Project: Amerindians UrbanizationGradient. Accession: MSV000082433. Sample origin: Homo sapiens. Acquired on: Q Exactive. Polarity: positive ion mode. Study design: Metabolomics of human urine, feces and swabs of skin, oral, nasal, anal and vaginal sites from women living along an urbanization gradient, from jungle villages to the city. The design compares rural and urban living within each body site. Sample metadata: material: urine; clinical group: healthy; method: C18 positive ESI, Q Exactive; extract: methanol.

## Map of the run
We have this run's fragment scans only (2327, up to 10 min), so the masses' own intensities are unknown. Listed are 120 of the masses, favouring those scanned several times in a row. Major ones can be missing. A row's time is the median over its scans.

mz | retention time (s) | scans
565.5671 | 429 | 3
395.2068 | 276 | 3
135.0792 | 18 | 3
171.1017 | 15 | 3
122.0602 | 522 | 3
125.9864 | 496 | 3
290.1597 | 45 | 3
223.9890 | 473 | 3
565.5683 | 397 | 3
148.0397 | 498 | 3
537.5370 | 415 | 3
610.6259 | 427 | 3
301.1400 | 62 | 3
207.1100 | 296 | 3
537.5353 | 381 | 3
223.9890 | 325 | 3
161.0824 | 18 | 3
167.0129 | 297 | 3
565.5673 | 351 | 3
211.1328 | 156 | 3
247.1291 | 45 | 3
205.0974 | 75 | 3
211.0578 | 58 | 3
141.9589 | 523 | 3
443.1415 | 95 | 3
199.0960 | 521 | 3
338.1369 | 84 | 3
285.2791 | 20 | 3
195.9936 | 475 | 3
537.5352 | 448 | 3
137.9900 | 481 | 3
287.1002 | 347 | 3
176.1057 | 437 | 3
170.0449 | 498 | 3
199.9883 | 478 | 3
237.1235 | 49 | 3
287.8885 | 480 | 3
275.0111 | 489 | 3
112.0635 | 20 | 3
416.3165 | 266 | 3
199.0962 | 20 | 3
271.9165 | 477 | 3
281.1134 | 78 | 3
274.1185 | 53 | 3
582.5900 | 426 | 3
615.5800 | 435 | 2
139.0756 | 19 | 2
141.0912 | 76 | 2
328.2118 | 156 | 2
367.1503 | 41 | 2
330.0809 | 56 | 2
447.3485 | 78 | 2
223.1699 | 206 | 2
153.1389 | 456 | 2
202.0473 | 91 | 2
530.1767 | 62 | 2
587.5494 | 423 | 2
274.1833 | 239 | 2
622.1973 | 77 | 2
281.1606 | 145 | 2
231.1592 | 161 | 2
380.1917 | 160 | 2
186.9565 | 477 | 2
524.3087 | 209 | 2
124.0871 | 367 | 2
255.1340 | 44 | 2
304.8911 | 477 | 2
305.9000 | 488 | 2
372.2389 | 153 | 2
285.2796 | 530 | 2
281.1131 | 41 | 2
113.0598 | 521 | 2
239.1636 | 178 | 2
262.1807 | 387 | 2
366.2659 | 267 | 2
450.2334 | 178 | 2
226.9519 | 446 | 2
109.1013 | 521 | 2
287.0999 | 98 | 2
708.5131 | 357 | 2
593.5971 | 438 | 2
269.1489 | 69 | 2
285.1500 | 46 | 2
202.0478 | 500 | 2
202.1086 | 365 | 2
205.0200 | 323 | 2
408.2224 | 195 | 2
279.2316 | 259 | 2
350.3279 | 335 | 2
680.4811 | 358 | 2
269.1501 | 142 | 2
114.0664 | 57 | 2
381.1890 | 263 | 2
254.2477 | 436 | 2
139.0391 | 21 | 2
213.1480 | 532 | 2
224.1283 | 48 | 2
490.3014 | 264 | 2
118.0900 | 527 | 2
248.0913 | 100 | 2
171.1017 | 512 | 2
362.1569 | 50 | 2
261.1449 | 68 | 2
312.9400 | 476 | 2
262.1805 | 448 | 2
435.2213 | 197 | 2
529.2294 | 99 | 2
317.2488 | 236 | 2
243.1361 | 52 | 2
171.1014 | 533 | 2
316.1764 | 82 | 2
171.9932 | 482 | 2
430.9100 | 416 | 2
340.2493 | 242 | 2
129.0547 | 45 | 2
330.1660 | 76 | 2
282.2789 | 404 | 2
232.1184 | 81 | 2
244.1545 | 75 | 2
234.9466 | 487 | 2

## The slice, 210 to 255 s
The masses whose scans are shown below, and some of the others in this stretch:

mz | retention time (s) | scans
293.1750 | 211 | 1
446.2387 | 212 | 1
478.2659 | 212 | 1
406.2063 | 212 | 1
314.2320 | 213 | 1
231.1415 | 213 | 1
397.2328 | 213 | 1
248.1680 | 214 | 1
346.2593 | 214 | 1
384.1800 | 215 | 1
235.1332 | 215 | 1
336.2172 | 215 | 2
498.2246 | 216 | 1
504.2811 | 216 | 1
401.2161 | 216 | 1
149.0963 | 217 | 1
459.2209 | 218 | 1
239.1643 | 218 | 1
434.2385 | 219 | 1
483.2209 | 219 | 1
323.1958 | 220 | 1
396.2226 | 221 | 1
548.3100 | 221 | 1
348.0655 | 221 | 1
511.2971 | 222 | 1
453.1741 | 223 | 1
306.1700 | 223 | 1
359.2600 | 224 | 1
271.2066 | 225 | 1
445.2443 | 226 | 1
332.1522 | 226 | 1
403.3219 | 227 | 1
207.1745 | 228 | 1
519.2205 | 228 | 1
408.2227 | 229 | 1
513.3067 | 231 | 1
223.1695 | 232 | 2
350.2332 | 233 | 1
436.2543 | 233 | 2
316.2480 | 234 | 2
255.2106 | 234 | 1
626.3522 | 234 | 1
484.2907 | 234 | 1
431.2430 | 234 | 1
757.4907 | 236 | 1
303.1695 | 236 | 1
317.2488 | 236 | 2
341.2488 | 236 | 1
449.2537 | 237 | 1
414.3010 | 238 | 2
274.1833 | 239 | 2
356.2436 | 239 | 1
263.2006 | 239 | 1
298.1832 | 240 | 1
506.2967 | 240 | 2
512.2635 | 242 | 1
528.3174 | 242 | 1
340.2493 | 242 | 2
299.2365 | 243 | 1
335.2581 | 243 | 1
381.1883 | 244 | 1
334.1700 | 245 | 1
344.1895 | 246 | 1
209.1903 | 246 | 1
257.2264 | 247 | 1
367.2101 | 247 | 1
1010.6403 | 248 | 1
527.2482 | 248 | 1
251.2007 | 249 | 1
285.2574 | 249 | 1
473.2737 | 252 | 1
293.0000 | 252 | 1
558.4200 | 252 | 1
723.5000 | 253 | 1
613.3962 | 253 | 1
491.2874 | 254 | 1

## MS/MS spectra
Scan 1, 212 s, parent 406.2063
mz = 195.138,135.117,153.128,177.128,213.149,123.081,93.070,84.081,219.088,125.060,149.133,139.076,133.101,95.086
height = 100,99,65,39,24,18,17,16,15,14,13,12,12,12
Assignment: Ion C18H32NO9+, likely [M+NH4]+ of C18H28O9; structure open.
Fragment ions:
93.070 C7H9+
95.086 C7H11+
123.081 C8H11O+
125.060 C7H9O2+
133.101 C10H13+
135.117 C10H15+
139.076 C8H11O2+
149.133 C11H17+
153.128 C10H17O+
177.128 C12H17O+
195.138 C12H19O2+
213.149 C12H21O3+
219.088 C9H15O6+

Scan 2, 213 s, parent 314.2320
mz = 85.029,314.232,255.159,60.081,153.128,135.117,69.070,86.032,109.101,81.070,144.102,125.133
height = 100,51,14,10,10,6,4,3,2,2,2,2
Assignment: acylcarnitine; CAR 10:1; C17H31NO4; [M+H]+. Double-bond position and branching are not determined.
Fragment ions:
60.081 C3H10N+
85.029 C4H5O2+
135.117 C10H15+
153.128 C10H17O+
255.159 C14H23O4+ (loss of C3H9N)
314.232 C17H32NO4+ (precursor)

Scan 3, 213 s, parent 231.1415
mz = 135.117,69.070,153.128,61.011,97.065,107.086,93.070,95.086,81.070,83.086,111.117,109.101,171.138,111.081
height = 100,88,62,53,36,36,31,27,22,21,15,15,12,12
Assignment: The ion is C12H23O2S+.
Fragment ions:
61.011 C2H5S+
69.070 C5H9+
81.070 C6H9+
83.086 C6H11+
93.070 C7H9+
95.086 C7H11+
97.065 C6H9O+
107.086 C8H11+
109.101 C8H13+
111.081 C7H11O+
111.117 C8H15+
135.117 C10H15+
153.128 C10H17O+ (loss of C2H6OS)
171.138 C10H19O2+ (loss of C2H4S)

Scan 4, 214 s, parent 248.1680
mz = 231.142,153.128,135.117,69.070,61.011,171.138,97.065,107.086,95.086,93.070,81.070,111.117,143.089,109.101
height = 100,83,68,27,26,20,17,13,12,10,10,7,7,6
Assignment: The ion is C12H26NO2S+.
Fragment ions:
61.011 C2H5S+
69.070 C5H9+
81.070 C6H9+
93.070 C7H9+
95.086 C7H11+
97.065 C6H9O+
107.086 C8H11+
109.101 C8H13+
111.117 C8H15+
135.117 C10H15+
143.089 C8H15S+
153.128 C10H17O+
171.138 C10H19O2+ (loss of C2H7NS)
231.142 C12H23O2S+ (loss of NH3)

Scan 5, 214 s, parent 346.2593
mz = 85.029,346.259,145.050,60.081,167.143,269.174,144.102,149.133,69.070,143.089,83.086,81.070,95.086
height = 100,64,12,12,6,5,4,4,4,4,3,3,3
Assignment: Fragments are those of a acylcarnitine. Mass fits CAR 11:0;O, C18H35NO5, as [M+H]+.
Fragment ions:
60.081 C3H10N+
85.029 C4H5O2+
144.102 C7H14NO2+
145.050 C6H9O4+
149.133 C11H17+
167.143 C11H19O+
269.174 C15H25O4+
346.259 C18H36NO5+ (precursor)

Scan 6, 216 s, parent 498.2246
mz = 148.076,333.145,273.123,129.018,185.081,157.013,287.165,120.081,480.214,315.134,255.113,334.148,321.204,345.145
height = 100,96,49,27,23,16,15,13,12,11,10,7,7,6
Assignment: Ion C26H32N3O7+, likely [M+H]+ of C26H31N3O7; structure open.
Fragment ions:
120.081 C8H10N+
129.018 C5H5O4+
148.076 C9H10NO+
157.013 C6H5O5+
185.081 C9H13O4+
255.113 C15H15N2O2+
273.123 C15H17N2O3+
287.165 C18H23O3+
315.134 C17H19N2O4+
333.145 C17H21N2O5+
345.145 C18H21N2O5+
480.214 C26H30N3O6+ (loss of H2O)

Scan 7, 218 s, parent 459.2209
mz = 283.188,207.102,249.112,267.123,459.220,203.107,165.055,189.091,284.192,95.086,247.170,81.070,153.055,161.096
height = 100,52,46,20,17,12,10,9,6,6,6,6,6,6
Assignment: Best ion formula, uncertain: C20H36NaO10+. The call may need more than this one scan.
Fragment ions:
81.070 C6H9+
95.086 C7H11+
153.055 C8H9O3+
161.096 C11H13O+
165.055 C9H9O3+
189.091 C12H13O2+
203.107 C13H15O2+
207.102 C12H15O3+
247.170 C16H23O2+
249.112 C14H17O4+
283.188 C14H28NaO4+
459.220 C20H36NaO10+ (precursor)

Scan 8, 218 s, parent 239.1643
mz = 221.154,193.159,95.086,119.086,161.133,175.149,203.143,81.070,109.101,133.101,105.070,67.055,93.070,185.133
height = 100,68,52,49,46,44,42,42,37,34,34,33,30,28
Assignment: [M+H]+ of C14H22O3; a weak lead is 3,4-Dimethyl-5-pentyl-2-furanpropanoic acid, CCCCCc1oc(CCC(=O)O)c(C)c1C or something close to it.
Chance of each structure for C14H22O3 [M+H]+:
3,4-Dimethyl-5-pentyl-2-furanpropanoic acid, CCCCCc1oc(CCC(=O)O)c(C)c1C 41%
none of these 59%
Fragment ions:
67.055 C5H7+
81.070 C6H9+
93.070 C7H9+
95.086 C7H11+
105.070 C8H9+
109.101 C8H13+
119.086 C9H11+
133.101 C10H13+
161.133 C12H17+ (loss of C2H6O3)
175.149 C13H19+ (loss of CH2O2 + H2O)
185.133 C14H17+ (loss of 3 H2O)
193.159 C13H21O+ (loss of CH2O2)
203.143 C14H19O+ (loss of 2 H2O)
221.154 C14H21O2+ (loss of H2O)

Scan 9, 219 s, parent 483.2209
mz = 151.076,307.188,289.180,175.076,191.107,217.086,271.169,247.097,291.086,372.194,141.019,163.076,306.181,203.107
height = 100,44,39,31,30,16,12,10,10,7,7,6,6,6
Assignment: Losses from the precursor: C6H8O6 to 307.188.

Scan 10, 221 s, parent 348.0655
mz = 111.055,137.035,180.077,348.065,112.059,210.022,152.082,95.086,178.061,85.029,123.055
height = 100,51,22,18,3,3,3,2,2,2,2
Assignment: Tentatively 5'-Hydroxypiroxicam, CN1C(C(=O)Nc2ccc(O)cn2)=C(O)c2ccccc2S1(=O)=O (C15H13N3O5S, [M+H]+). Likely class: Benzothiazines.
Chance of each structure for C15H13N3O5S [M+H]+:
5'-Hydroxypiroxicam, CN1C(C(=O)Nc2ccc(O)cn2)=C(O)c2ccccc2S1(=O)=O 56%
CN1C(C(=O)Nc2ncccc2O)=C(O)c2ccccc2S1(=O)=O 19%
CN1C(C(=O)N=c2ccccn2O)=C(O)c2ccccc2S1(=O)=O 6%
CN1C(C(=O)Nc2cc(=O)cc[nH]2)=C(O)c2ccccc2S1(=O)=O 4%
none of these 15%
Fragment ions:
111.055 C5H7N2O+
137.035 C6H5N2O2+
180.077 C8H10N3O2+
348.065 C15H14N3O5S+ (precursor)

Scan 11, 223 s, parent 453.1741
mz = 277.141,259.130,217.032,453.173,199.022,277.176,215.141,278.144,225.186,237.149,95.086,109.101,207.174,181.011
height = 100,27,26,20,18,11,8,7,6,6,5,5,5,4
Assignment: Ion C20H30NaO10+, likely [M+Na]+ of C20H30O10; structure open.
Fragment ions:
95.086 C7H11+
109.101 C8H13+
181.011 C6H6NaO5+
199.022 C6H8NaO6+
207.174 C14H23O+
215.141 C13H20NaO+
217.032 C6H10NaO7+
225.186 C14H25O2+
237.149 C14H21O3+
259.130 C14H20NaO3+
277.141 C14H22NaO4+
453.173 C20H30NaO10+ (precursor)

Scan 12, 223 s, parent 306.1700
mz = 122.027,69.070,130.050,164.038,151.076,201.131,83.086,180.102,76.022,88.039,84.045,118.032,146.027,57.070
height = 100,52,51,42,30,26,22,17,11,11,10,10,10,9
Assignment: Best ion formula, uncertain: C17H24NO4+. This scan alone may not settle the call.
Fragment ions:
57.070 C4H9+
69.070 C5H9+
83.086 C6H11+
84.045 C4H6NO+
88.039 C3H6NO2+
130.050 C5H8NO3+
151.076 C9H11O2+
180.102 C10H14NO2+

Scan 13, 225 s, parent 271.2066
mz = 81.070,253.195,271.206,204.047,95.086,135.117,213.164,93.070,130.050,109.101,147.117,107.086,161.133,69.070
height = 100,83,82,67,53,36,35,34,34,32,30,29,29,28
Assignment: The ion is C19H27O+. Likely class: Steroids and steroid derivatives.
Fragment ions:
69.070 C5H9+
81.070 C6H9+
93.070 C7H9+
95.086 C7H11+
107.086 C8H11+
109.101 C8H13+
135.117 C10H15+
147.117 C11H15+
161.133 C12H17+
213.164 C16H21+ (loss of C3H6O)
253.195 C19H25+ (loss of H2O)
271.206 C19H27O+ (precursor)

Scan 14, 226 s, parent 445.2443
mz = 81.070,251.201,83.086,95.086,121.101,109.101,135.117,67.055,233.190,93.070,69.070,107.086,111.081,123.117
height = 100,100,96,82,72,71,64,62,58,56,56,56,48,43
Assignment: The ion is C22H37O9+.
Fragment ions:
67.055 C5H7+
69.070 C5H9+
81.070 C6H9+
83.086 C6H11+
93.070 C7H9+
95.086 C7H11+
107.086 C8H11+
109.101 C8H13+
111.081 C7H11O+
121.101 C9H13+
123.117 C9H15+
135.117 C10H15+
233.190 C16H25O+
251.201 C16H27O2+

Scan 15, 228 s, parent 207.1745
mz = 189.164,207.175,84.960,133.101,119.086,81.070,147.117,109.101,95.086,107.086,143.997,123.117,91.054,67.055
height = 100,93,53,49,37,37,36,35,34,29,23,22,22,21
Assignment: The ion is C14H23O+. Possibly formed in the source.
Fragment ions:
67.055 C5H7+
81.070 C6H9+
91.054 C7H7+
95.086 C7H11+
107.086 C8H11+
109.101 C8H13+ (loss of C6H10O)
119.086 C9H11+ (loss of C5H12O)
123.117 C9H15+ (loss of C5H8O)
133.101 C10H13+ (loss of C4H10O)
147.117 C11H15+ (loss of C3H8O)
189.164 C14H21+ (loss of H2O)
207.175 C14H23O+ (precursor)

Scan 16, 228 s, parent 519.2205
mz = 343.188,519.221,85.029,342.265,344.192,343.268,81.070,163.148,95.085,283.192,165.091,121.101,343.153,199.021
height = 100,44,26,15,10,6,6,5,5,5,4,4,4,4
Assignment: Ion C25H36NaO10+, likely [M+Na]+ of C25H36O10; structure open.
Chance of each structure for C25H36O10 [M+Na]+:
alpha-CMBHC glucuronide, Cc1c(C)c2c(c(C)c1OC1OC(C(=O)O)C(O)C(O)C1O)CCC(C)(CCCC(C)C(=O)O)O2 10%
none of these 90%
Fragment ions:
81.070 C6H9+
85.029 C4H5O2+
95.085 C7H11+
121.101 C9H13+
163.148 C12H19+
165.091 C10H13O2+
283.192 C16H27O4+
343.188 C19H28NaO4+
519.221 C25H36NaO10+ (precursor)

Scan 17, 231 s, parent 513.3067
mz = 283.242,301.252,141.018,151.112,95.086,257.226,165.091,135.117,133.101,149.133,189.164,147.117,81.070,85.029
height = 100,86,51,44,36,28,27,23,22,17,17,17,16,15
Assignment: Ion C27H45O9+, likely [M+H]+ of C27H44O9; structure open. Likely class: Steroids and steroid derivatives.
Fragment ions:
81.070 C6H9+
85.029 C4H5O2+
95.086 C7H11+
133.101 C10H13+
135.117 C10H15+
141.018 C6H5O4+
147.117 C11H15+
149.133 C11H17+
151.112 C10H15O+
165.091 C10H13O2+
189.164 C14H21+
257.226 C19H29+
283.242 C21H31+
301.252 C21H33O+

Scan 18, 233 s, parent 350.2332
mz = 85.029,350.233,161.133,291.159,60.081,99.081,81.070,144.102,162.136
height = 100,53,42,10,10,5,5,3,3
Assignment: The ion is C20H32NO4+. Likely class: Fatty Acyls.
Fragment ions:
60.081 C3H10N+
81.070 C6H9+
85.029 C4H5O2+
99.081 C6H11O+
161.133 C12H17+
291.159 C17H23O4+ (loss of C3H9N)
350.233 C20H32NO4+ (precursor)

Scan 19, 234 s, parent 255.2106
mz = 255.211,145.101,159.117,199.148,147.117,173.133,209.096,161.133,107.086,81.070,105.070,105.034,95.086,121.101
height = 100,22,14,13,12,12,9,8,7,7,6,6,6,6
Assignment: The ion is C19H27+. Likely class: Steroids and steroid derivatives.
Fragment ions:
81.070 C6H9+
95.086 C7H11+
105.070 C8H9+
107.086 C8H11+
121.101 C9H13+
145.101 C11H13+
147.117 C11H15+
159.117 C12H15+ (loss of C7H12)
161.133 C12H17+ (loss of C7H10)
173.133 C13H17+ (loss of C6H10)
199.148 C15H19+ (loss of C4H8)
255.211 C19H27+ (precursor)

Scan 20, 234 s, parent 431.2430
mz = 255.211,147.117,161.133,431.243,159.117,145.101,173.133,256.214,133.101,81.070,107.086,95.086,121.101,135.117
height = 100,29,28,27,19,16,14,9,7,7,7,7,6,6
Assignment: The ion is C25H35O6+. Likely class: Steroids and steroid derivatives.
Fragment ions:
81.070 C6H9+
95.086 C7H11+
107.086 C8H11+
121.101 C9H13+
133.101 C10H13+
135.117 C10H15+
145.101 C11H13+
147.117 C11H15+
159.117 C12H15+
161.133 C12H17+
173.133 C13H17+
255.211 C19H27+
431.243 C25H35O6+ (precursor)

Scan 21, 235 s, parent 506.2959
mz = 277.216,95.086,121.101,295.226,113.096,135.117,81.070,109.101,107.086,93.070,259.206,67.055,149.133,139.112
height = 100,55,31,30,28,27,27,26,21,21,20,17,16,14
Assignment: Ion C24H44NO10+, likely [M+NH4]+ of C24H40O10; structure open.
Fragment ions:
67.055 C5H7+
81.070 C6H9+
93.070 C7H9+
95.086 C7H11+
107.086 C8H11+
109.101 C8H13+
113.096 C7H13O+
121.101 C9H13+
135.117 C10H15+
139.112 C9H15O+
149.133 C11H17+
259.206 C18H27O+
277.216 C18H29O2+
295.226 C18H31O3+

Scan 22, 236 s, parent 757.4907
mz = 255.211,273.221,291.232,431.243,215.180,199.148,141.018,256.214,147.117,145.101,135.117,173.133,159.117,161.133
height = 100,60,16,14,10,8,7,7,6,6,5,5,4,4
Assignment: By mass alone: 147.117 C11H15+, 145.101 C11H13+. Ranked ion formulas (unconfirmed): C44H69O10+, score 0.42.

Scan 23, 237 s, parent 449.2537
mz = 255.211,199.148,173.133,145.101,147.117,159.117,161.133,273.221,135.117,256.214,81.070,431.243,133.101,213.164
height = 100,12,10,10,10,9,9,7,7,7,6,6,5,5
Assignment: [M+H-H2O]+ of C25H38O8; a weak lead is Androsterone glucuronide, CC12CCC3C(CCC4CC(OC5OC(C(=O)O)C(O)C(O)C5O)CCC43C)C1CCC2=O or something close to it. Likely class: Steroids and steroid derivatives.
Fragment ions:
81.070 C6H9+
133.101 C10H13+
135.117 C10H15+
145.101 C11H13+
147.117 C11H15+
159.117 C12H15+
161.133 C12H17+
173.133 C13H17+
199.148 C15H19+
213.164 C16H21+
255.211 C19H27+
273.221 C19H29O+
431.243 C25H35O6+ (loss of H2O)

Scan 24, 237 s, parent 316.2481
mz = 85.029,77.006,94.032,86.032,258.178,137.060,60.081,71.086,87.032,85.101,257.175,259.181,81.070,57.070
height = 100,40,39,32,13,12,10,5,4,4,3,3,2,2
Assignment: CAR 10:0, C17H33NO4, [M+H]+; acylcarnitine by its class-specific fragments.
Fragment ions:
60.081 C3H10N+
71.086 C5H11+
85.029 C4H5O2+
137.060 C8H9O2+

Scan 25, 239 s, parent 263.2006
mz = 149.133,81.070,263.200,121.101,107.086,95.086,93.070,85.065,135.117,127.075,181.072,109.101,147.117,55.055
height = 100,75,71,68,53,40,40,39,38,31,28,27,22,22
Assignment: Formula only (level 4): ion C17H27O2+; adduct uncertain.
Fragment ions:
55.055 C4H7+
81.070 C6H9+
85.065 C5H9O+
93.070 C7H9+
95.086 C7H11+
107.086 C8H11+
109.101 C8H13+
121.101 C9H13+
127.075 C7H11O2+
135.117 C10H15+
147.117 C11H15+
149.133 C11H17+
263.200 C17H27O2+ (precursor)

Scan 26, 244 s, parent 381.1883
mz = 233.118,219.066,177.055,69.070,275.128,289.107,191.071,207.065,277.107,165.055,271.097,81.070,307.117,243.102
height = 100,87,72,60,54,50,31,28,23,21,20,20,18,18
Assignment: Ion C20H29O7+, likely [M+H]+ of C20H28O7; structure open.
Chance of each structure for C20H28O7 [M+H]+:
CC(C)=CCC1(O)C(=O)C(C(=O)C(C)C)=C(O)C1(O)C(=O)C=CC(C)(C)O 41%
CC(C)=CC1C(=O)C2(O)C(O)=C(C(=O)C(C)C)C(=O)C2(O)CC1C(C)(C)O 3%
none of these 56%
Fragment ions:
69.070 C5H9+
81.070 C6H9+
165.055 C9H9O3+
177.055 C10H9O3+
191.071 C11H11O3+
207.065 C11H11O4+
219.066 C12H11O4+
233.118 C14H17O3+
275.128 C16H19O4+
277.107 C15H17O5+
307.117 C16H19O6+ (loss of C4H10O)

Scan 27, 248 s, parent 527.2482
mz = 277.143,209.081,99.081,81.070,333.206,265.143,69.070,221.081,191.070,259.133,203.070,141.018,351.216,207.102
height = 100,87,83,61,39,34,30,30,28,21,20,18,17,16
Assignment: Ion C26H39O11+, likely [M+H]+ of C26H38O11; structure open.
Fragment ions:
69.070 C5H9+
81.070 C6H9+
99.081 C6H11O+
141.018 C6H5O4+
191.070 C11H11O3+
203.070 C12H11O3+
207.102 C12H15O3+
209.081 C11H13O4+
221.081 C12H13O4+
259.133 C16H19O3+
265.143 C15H21O4+
277.143 C16H21O4+
333.206 C20H29O4+
351.216 C20H31O5+

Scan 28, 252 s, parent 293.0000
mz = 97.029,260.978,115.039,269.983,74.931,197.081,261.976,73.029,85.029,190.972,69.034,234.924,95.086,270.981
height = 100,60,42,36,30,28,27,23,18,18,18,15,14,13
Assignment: By mass alone: 85.029 C4H5O2+, 73.029 C3H5O2+, 69.034 C4H5O+.

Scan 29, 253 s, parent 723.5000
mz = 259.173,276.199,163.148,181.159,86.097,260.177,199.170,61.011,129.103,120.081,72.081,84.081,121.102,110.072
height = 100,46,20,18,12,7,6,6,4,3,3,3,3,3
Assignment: By mass alone: 163.148 C12H19+, 86.097 C5H12N+.

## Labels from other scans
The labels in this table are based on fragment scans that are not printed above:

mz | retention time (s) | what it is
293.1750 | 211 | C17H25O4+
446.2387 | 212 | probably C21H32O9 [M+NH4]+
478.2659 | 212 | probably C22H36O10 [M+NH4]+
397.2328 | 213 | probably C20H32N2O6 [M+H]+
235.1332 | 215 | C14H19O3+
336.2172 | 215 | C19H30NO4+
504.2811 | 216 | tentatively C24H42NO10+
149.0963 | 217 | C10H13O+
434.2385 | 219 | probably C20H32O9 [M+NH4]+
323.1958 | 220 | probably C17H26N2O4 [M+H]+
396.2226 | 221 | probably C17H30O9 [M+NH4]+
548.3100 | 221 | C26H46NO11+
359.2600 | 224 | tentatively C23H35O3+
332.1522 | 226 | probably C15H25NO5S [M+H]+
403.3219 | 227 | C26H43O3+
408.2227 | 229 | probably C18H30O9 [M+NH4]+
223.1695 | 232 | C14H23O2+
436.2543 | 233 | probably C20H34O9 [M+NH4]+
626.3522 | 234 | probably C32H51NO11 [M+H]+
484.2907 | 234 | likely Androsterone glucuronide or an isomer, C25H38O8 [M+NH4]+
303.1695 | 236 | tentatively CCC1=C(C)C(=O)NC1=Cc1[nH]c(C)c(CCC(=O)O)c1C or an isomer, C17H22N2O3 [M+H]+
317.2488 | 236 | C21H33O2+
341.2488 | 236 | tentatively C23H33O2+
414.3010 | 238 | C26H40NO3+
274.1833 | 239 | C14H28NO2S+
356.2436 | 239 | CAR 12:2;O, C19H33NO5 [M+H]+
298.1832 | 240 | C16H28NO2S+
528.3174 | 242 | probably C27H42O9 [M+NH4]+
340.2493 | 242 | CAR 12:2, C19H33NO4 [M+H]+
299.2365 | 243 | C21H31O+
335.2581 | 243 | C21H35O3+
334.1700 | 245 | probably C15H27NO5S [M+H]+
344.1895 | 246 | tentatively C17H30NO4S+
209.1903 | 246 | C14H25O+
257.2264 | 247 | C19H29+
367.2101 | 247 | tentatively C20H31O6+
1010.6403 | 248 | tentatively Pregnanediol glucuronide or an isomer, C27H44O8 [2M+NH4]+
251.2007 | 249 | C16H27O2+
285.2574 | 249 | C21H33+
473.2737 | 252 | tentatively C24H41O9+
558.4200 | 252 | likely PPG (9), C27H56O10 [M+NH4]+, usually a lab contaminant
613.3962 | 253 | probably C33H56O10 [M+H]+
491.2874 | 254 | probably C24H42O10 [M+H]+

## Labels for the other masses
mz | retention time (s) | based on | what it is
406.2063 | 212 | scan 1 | probably C18H28O9 [M+NH4]+
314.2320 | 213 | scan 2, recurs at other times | CAR 10:1, C17H31NO4 [M+H]+ (perhaps background, or a peak's tail)
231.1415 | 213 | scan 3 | C12H23O2S+
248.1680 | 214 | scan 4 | C12H26NO2S+
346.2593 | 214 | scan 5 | CAR 11:0;O, C18H35NO5 [M+H]+
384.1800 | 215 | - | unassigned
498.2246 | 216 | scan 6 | probably C26H31N3O7 [M+H]+
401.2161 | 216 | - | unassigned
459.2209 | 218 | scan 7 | tentatively C20H36NaO10+
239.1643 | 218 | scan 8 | tentatively 3,4-Dimethyl-5-pentyl-2-furanpropanoic acid or an isomer, C14H22O3 [M+H]+
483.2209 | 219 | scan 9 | unassigned
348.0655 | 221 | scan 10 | tentatively 5'-Hydroxypiroxicam, C15H13N3O5S [M+H]+
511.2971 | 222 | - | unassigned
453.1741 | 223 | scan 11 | probably C20H30O10 [M+Na]+
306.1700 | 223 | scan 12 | tentatively C17H24NO4+
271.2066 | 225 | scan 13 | C19H27O+
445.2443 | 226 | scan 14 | C22H37O9+
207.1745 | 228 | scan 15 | C14H23O+
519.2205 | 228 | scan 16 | probably C25H36O10 [M+Na]+
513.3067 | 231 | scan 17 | probably C27H44O9 [M+H]+
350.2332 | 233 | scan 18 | C20H32NO4+
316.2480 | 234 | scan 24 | CAR 10:0, C17H33NO4 [M+H]+
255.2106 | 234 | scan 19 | C19H27+
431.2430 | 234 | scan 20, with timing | probably [M+H-2H2O]+ of the molecule that gives 484.2907 (likely Androsterone glucuronide or an isomer)
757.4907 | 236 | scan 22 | unassigned
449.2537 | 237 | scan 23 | tentatively Androsterone glucuronide or an isomer, C25H38O8 [M+H-H2O]+
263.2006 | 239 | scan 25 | C17H27O2+
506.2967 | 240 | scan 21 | probably C24H40O10 [M+NH4]+
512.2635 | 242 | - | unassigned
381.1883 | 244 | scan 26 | probably C20H28O7 [M+H]+
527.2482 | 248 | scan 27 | probably C26H38O11 [M+H]+
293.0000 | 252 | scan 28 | unassigned
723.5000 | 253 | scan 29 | unassigned

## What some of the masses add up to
- At 234 s, 2 masses probably come from one molecule, likely Androsterone glucuronide or an isomer (C25H38O8): 484.2907 [M+NH4]+ and 431.2430 [M+H-2H2O]+.